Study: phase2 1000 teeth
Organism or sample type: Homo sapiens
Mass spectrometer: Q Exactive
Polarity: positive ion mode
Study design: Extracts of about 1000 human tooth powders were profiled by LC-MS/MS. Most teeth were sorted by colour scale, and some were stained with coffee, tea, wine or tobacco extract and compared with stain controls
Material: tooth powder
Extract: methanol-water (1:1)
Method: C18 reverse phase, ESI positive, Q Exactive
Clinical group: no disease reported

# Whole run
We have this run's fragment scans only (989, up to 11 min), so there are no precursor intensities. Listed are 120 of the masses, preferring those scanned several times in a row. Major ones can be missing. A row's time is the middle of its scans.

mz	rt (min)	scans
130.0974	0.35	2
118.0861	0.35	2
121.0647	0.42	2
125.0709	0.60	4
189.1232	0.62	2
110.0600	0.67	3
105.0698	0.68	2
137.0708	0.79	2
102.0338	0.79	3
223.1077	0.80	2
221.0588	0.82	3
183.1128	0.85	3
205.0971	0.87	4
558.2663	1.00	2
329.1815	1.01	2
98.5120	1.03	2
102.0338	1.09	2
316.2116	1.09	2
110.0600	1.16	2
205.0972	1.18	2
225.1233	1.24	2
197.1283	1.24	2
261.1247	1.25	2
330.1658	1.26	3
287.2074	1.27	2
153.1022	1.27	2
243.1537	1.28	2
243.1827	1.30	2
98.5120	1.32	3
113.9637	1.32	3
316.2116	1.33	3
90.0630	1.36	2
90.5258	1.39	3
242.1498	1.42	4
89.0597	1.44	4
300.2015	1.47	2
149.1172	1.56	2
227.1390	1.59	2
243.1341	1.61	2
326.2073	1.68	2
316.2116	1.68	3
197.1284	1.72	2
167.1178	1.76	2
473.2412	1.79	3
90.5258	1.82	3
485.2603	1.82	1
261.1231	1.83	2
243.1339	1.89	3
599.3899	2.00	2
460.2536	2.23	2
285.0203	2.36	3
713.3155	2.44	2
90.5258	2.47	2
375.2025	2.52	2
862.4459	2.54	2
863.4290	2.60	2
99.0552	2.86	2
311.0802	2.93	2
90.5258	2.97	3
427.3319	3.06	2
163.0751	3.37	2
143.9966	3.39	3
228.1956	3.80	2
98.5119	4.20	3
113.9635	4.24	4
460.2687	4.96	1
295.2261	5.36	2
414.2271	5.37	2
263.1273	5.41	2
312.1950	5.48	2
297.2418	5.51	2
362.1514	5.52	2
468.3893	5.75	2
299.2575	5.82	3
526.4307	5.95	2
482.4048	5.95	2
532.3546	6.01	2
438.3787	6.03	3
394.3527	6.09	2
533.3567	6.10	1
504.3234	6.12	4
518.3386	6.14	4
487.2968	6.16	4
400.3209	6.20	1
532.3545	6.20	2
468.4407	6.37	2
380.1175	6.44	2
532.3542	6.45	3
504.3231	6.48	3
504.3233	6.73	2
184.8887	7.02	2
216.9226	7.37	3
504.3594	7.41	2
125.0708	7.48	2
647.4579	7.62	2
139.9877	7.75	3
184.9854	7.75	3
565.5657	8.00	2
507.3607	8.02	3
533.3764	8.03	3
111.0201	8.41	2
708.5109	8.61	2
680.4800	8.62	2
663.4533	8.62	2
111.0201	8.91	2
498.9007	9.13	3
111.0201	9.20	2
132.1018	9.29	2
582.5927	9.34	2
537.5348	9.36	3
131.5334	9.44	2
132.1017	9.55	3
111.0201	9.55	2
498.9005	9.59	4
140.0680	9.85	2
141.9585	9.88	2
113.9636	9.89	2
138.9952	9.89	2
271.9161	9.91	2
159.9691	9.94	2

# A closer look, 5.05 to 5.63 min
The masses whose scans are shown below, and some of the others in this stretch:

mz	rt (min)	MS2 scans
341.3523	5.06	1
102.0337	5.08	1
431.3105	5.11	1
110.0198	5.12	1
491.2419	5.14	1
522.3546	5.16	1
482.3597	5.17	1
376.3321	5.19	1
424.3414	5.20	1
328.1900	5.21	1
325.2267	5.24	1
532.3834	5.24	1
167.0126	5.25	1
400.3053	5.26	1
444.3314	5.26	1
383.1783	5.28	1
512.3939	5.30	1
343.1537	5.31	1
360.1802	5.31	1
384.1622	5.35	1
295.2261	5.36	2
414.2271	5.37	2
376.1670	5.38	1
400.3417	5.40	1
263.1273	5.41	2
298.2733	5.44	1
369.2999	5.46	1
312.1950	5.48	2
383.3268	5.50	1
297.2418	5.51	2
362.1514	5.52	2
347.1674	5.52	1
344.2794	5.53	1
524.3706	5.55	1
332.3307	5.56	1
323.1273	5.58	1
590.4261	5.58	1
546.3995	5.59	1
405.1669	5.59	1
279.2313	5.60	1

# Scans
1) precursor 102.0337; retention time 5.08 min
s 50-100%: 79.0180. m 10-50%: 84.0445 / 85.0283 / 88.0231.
No confident formula. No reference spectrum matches.

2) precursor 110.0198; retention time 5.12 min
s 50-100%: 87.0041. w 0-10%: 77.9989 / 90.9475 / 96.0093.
Likely inorganic or metal-containing ion. Estimated probability 0.92.

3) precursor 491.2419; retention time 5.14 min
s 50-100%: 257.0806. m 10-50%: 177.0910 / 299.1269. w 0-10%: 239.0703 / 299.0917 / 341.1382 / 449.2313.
Likely formula C30H34O6 ([M+H]+, ion C30H35O6+). Estimated probability 0.76.
Peak formulas, by exact mass: 341.1382 C20H21O5+; 299.1269 C18H19O4+; 257.0806 C15H13O4+; 239.0703 C15H11O3+; 177.0910 C11H13O2+

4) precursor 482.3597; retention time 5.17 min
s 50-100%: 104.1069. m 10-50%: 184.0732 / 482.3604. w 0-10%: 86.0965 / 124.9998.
Probably LPC O-16:0, C24H52NO6P, as [M+H]+. Estimated probability 0.84.
Peak formulas, by exact mass: 482.3604 C24H53NO6P+ (precursor); 184.0732 C5H15NO4P+; 124.9998 C2H6O4P+; 104.1069 C5H14NO+; 86.0965 C5H12N+

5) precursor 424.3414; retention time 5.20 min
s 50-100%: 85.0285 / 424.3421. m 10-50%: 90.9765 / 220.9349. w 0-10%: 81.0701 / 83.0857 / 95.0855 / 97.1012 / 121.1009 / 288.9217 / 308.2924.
Composition C25H46NO4+; not identified further. Estimated probability 0.98.
Peak formulas, by exact mass: 424.3421 C25H46NO4+ (precursor); 85.0285 C4H5O2+

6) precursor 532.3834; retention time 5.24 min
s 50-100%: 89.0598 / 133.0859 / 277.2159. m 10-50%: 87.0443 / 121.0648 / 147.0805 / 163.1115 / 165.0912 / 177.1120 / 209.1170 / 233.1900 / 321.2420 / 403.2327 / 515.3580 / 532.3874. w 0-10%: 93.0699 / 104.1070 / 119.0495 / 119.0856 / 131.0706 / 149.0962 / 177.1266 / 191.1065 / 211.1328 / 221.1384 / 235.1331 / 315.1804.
[M+NH4]+ of C28H50O8, probably CC(C)(C)CC(C)(C)c1ccc(OCCOCCOCCOCCOCCOCCOCCO)cc1. Estimated probability 0.74. Likely class: Benzene and substituted derivatives.
Peak formulas, by exact mass: 532.3874 C28H54NO8+ (precursor); 515.3580 C28H51O8+ (NH3 lost); 403.2327 C20H35O8+ (piece *c1ccc(OCCOCCOCCOCCOCCOCCOCCO)cc1); 277.2159 C18H29O2+ (piece *CCOCCOc1ccc(C(C)(C)CC(C)(C)C)cc1); 233.1900 C16H25O+ (piece *CCOc1ccc(C(C)(C)CC(C)(C)C)cc1); 209.1170 C12H17O3+; 177.1266 C12H17O+; 165.0912 C10H13O2+; 163.1115 C11H15O+; 149.0962 C10H13O+; 147.0805 C10H11O+; 121.0648 C8H9O+; 119.0856 C9H11+; 87.0443 C4H7O2+
Possible structures for C28H50O8 [M+NH4]+ (probability): CC(C)(C)CC(C)(C)c1ccc(OCCOCCOCCOCCOCCOCCOCCO)cc1, p=0.74; other, p=0.26

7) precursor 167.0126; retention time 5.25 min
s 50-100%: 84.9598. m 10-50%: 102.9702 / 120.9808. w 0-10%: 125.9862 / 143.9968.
Likely inorganic or metal-containing ion. Estimated probability 0.80.

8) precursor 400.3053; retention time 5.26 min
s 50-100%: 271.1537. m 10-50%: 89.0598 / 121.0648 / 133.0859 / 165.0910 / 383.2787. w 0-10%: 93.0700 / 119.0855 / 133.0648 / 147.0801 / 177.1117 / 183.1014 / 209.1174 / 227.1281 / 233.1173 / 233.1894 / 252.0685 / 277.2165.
[M+NH4]+ of C22H38O5, probably Triton X-45(n=4), CC(C)(C)CC(C)(C)c1ccc(OCCOCCOCCOCCO)cc1. Estimated probability 0.79. Likely class: Benzene and substituted derivatives.
Peak formulas, by exact mass: 383.2787 C22H39O5+ (NH3 lost); 271.1537 C14H23O5+ (piece *c1ccc(OCCOCCOCCOCCO)cc1); 209.1174 C12H17O3+; 165.0910 C10H13O2+; 133.0648 C9H9O+; 121.0648 C8H9O+
Possible structures for C22H38O5 [M+NH4]+ (probability): Triton X-45(n=4), CC(C)(C)CC(C)(C)c1ccc(OCCOCCOCCOCCO)cc1, p=0.79; other, p=0.21

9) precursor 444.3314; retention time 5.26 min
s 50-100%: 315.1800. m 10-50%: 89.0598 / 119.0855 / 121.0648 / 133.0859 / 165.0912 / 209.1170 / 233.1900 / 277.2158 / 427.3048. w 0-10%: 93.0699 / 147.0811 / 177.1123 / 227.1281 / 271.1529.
[M+NH4]+ of C24H42O6, probably CC(C)(C)CC(C)(C)c1ccc(OCCOCCOCCOCCOCCO)cc1. Estimated probability 0.76.
Peak formulas, by exact mass: 427.3048 C24H43O6+ (NH3 lost); 315.1800 C16H27O6+ (piece *c1ccc(OCCOCCOCCOCCOCCO)cc1); 233.1900 C16H25O+ (piece *CCOc1ccc(C(C)(C)CC(C)(C)C)cc1); 227.1281 C12H19O4+; 209.1170 C12H17O3+; 165.0912 C10H13O2+; 147.0811 C10H11O+; 121.0648 C8H9O+; 119.0855 C9H11+; 93.0699 C7H9+
Possible structures for C24H42O6 [M+NH4]+ (probability): CC(C)(C)CC(C)(C)c1ccc(OCCOCCOCCOCCOCCO)cc1, p=0.76; other, p=0.24

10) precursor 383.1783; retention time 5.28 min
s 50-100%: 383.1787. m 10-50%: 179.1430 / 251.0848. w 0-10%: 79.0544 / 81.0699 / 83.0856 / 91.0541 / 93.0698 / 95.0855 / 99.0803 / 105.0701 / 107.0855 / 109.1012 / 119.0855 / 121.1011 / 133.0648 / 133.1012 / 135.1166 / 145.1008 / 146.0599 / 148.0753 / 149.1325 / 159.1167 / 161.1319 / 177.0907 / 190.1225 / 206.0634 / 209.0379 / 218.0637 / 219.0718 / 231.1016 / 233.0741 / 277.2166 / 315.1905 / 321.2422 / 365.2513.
Ion formula probably C22H27N2O2S+. Estimated probability 0.53.
Peak formulas, by exact mass: 383.1787 C22H27N2O2S+ (precursor); 251.0848 C12H15N2O2S+; 233.0741 C12H13N2OS+; 219.0718 C12H13NOS+•; 218.0637 C12H12NOS+; 206.0634 C11H12NOS+; 190.1225 C12H16NO+; 179.1430 C12H19O+; 177.0907 C11H13O2+; 161.1319 C12H17+; 148.0753 C9H10NO+; 145.1008 C11H13+; 135.1166 C10H15+; 133.1012 C10H13+; 133.0648 C9H9O+; 121.1011 C9H13+; 119.0855 C9H11+; 107.0855 C8H11+; 99.0803 C6H11O+; 95.0855 C7H11+; 93.0698 C7H9+; 81.0699 C6H9+; 79.0544 C6H7+

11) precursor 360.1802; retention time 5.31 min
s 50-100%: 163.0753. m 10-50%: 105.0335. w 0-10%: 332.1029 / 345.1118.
Ion formula probably C20H26NO5+. Estimated probability 0.87.
Peak formulas, by exact mass: 163.0753 C10H11O2+; 105.0335 C7H5O+

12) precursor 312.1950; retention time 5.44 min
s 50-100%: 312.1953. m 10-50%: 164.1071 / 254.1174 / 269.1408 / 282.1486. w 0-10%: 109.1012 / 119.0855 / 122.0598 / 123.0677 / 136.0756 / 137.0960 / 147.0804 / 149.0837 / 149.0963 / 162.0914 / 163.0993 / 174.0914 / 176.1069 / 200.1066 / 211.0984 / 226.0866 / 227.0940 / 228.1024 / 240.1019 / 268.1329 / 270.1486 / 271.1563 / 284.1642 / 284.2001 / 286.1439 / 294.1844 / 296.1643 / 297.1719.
[M+H]+ of C20H25NO2; a weak lead is CC1=CC(=O)C(C(C)C)=CC1=Nc1cc(C(C)C)c(O)cc1C or something close to it. Estimated probability 0.51.
Peak formulas, by exact mass: 312.1953 C20H26NO2+ (precursor); 297.1719 C19H23NO2+•; 296.1643 C19H22NO2+ (CH4 lost); 284.1642 C18H22NO2+ (C2H4 lost); 282.1486 C18H20NO2+ (C2H6 lost); 270.1486 C17H20NO2+ (C3H6 lost); 269.1408 C17H19NO2+•; 268.1329 C17H18NO2+ (C3H8 lost); 254.1174 C16H16NO2+ (C4H10 lost); 240.1019 C15H14NO2+ (C5H12 lost); 226.0866 C14H12NO2+ (C6H14 lost); 176.1069 C11H14NO+; 164.1071 C10H14NO+; 162.0914 C10H12NO+; 149.0963 C10H13O+; 147.0804 C10H11O+; 137.0960 C9H13O+; 136.0756 C8H10NO+; 119.0855 C9H11+; 109.1012 C8H13+
Possible structures for C20H25NO2 [M+H]+ (probability): CC1=CC(=O)C(C(C)C)=CC1=Nc1cc(C(C)C)c(O)cc1C, p=0.41; other, p=0.59

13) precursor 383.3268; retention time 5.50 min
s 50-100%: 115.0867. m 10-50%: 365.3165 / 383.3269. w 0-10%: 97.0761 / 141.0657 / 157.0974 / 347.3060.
Likely formula C22H42N2O3 ([M+H]+, ion C22H43N2O3+). Estimated probability 0.94.
Peak formulas, by exact mass: 383.3269 C22H43N2O3+ (precursor); 365.3165 C22H41N2O2+ (H2O lost); 115.0867 C5H11N2O+
Possible structures for C22H42N2O3 [M+H]+ (probability): CCCCCCCCCCCCCCC(O)CC(=O)NC1CCCNC1=O (in silico), p=0.22; other, p=0.78

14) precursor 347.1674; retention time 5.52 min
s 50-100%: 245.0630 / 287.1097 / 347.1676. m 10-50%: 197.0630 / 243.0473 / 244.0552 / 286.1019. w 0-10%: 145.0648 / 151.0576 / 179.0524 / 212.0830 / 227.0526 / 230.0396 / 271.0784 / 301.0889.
Tentative formulas, best first: C20H27O3S+ 0.39. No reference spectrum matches.

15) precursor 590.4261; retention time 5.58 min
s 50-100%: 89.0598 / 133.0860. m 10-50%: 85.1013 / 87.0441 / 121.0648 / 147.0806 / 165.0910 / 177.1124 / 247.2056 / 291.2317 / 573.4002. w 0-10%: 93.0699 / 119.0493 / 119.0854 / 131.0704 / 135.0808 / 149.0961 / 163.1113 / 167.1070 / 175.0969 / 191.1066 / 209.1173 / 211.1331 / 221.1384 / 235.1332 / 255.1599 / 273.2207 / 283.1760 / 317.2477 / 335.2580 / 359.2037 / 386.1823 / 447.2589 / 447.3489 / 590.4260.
[M+NH4]+ of C31H56O9; a weak lead is CCCCCCCCCc1ccc(OCCOCCOCCOCCOCCOCCOCCOCCO)cc1 or something close to it. Estimated probability 0.52.
Peak formulas, by exact mass: 590.4260 C31H60NO9+ (precursor); 573.4002 C31H57O9+ (NH3 lost); 447.2589 C22H39O9+; 291.2317 C19H31O2+; 247.2056 C17H27O+; 209.1173 C12H17O3+; 191.1066 C12H15O2+; 165.0910 C10H13O2+; 163.1113 C11H15O+; 149.0961 C10H13O+; 147.0806 C10H11O+; 131.0704 C6H11O3+; 121.0648 C8H9O+; 119.0854 C9H11+; 87.0441 C4H7O2+; 85.1013 C6H13+
Possible structures for C31H56O9 [M+NH4]+ (probability): CCCCCCCCCc1ccc(OCCOCCOCCOCCOCCOCCOCCOCCO)cc1, p=0.30; CCCCCCC(C)(C)c1ccc(OCCOCCOCCOCCOCCOCCOCCOCCO)cc1, p=0.20; other, p=0.50

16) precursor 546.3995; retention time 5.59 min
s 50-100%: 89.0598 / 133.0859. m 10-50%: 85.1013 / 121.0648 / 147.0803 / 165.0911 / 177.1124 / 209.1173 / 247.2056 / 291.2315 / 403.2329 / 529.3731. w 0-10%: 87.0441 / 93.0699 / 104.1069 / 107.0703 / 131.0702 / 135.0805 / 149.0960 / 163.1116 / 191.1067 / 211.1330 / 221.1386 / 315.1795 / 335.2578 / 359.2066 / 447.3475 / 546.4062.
[M+NH4]+ of C29H52O8; a weak lead is CCCCCCCCCc1ccc(OCCOCCOCCOCCOCCOCCOCCO)cc1 or something close to it. Estimated probability 0.52. Likely class: Benzene and substituted derivatives.
Peak formulas, by exact mass: 546.4062 C29H56NO8+ (precursor); 529.3731 C29H53O8+ (NH3 lost); 403.2329 C20H35O8+; 291.2315 C19H31O2+; 247.2056 C17H27O+; 209.1173 C12H17O3+; 165.0911 C10H13O2+; 163.1116 C11H15O+; 149.0960 C10H13O+; 147.0803 C10H11O+; 121.0648 C8H9O+; 87.0441 C4H7O2+; 85.1013 C6H13+
Possible structures for C29H52O8 [M+NH4]+ (probability): CCCCCCCCCc1ccc(OCCOCCOCCOCCOCCOCCOCCO)cc1, p=0.22; CCCCCCC(C)(C)c1ccc(OCCOCCOCCOCCOCCOCCOCCO)cc1, p=0.18; other, p=0.60

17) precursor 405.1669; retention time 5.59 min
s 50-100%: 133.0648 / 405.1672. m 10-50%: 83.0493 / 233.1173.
Ion formula probably C23H26NaO5+. A better scan would help confirm this. Estimated probability 0.70.
Peak formulas, by exact mass: 405.1672 C23H26NaO5+ (precursor); 233.1173 C14H17O3+; 133.0648 C9H9O+; 83.0493 C5H7O+
Possible structures for C23H26O5 [M+Na]+ (probability): COc1ccc(C2CC(=O)c3c(OC)cc(OC)c(CC=C(C)C)c3O2)cc1, p=0.13; other, p=0.87

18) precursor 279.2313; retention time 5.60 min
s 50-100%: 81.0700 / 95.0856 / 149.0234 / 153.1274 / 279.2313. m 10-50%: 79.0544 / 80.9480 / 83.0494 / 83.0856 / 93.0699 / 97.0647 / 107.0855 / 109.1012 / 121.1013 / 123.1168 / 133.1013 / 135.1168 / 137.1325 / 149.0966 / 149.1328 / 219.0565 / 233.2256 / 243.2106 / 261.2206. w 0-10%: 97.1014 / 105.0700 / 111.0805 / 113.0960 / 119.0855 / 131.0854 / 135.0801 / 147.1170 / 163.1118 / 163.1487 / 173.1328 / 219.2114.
Composition C18H31O2+; not identified further. Estimated probability 1.00.
Peak formulas, by exact mass: 279.2313 C18H31O2+ (precursor); 261.2206 C18H29O+ (H2O lost); 243.2106 C18H27+ (2 H2O lost); 233.2256 C17H29+ (CH2O2 lost); 219.2114 C16H27+ (C2H4O2 lost); 163.1487 C12H19+; 163.1118 C11H15O+; 153.1274 C10H17O+; 149.1328 C11H17+; 149.0966 C10H13O+; 147.1170 C11H15+; 137.1325 C10H17+; 135.1168 C10H15+; 135.0801 C9H11O+; 133.1013 C10H13+; 131.0854 C10H11+; 123.1168 C9H15+; 121.1013 C9H13+; 119.0855 C9H11+; 113.0960 C7H13O+; 111.0805 C7H11O+; 109.1012 C8H13+; 107.0855 C8H11+; 105.0700 C8H9+; 97.1014 C7H13+; 97.0647 C6H9O+; 95.0856 C7H11+; 93.0699 C7H9+; 83.0856 C6H11+; 83.0494 C5H7O+; 81.0700 C6H9+; 79.0544 C6H7+

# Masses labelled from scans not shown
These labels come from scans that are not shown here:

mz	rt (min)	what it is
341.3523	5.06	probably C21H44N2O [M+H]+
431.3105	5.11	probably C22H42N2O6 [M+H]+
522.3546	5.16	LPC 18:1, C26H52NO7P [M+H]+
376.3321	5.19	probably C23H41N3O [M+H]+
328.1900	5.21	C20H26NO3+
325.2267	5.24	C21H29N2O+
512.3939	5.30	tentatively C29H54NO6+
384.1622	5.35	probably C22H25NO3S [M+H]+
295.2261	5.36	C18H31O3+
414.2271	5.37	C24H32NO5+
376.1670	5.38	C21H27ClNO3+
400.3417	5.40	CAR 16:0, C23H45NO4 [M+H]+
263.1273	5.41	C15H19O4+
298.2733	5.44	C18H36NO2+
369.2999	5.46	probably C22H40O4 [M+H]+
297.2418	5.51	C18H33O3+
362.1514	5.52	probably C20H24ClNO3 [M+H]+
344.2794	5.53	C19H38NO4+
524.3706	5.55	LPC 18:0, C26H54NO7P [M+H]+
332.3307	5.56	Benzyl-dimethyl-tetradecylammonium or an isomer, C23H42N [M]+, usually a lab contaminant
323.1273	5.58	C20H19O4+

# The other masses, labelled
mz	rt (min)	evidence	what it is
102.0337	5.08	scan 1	unknown
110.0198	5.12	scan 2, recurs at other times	probably an inorganic or metal-containing ion (perhaps background, or a peak's tail)
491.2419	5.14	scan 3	probably C30H34O6 [M+H]+
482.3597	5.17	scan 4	likely LPC O-16:0, C24H52NO6P [M+H]+
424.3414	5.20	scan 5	C25H46NO4+
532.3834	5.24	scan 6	likely CC(C)(C)CC(C)(C)c1ccc(OCCOCCOCCOCCOCCOCCOCCO)cc1, C28H50O8 [M+NH4]+, usually a lab contaminant
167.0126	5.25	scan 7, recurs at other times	probably an inorganic or metal-containing ion (perhaps background, or a peak's tail)
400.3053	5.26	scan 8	likely Triton X-45(n=4), C22H38O5 [M+NH4]+, usually a lab contaminant
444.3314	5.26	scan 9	likely CC(C)(C)CC(C)(C)c1ccc(OCCOCCOCCOCCOCCO)cc1, C24H42O6 [M+NH4]+, usually a lab contaminant
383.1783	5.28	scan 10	tentatively C22H27N2O2S+
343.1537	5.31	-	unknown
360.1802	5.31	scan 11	tentatively C20H26NO5+
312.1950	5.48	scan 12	tentatively CC1=CC(=O)C(C(C)C)=CC1=Nc1cc(C(C)C)c(O)cc1C or an isomer, C20H25NO2 [M+H]+
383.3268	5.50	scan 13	probably C22H42N2O3 [M+H]+
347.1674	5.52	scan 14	unknown
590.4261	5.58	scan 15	tentatively CCCCCCCCCc1ccc(OCCOCCOCCOCCOCCOCCOCCOCCO)cc1 or an isomer, C31H56O9 [M+NH4]+, usually a lab contaminant
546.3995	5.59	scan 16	tentatively CCCCCCCCCc1ccc(OCCOCCOCCOCCOCCOCCOCCO)cc1 or an isomer, C29H52O8 [M+NH4]+, usually a lab contaminant
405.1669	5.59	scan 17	tentatively C23H26NaO5+
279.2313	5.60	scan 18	C18H31O2+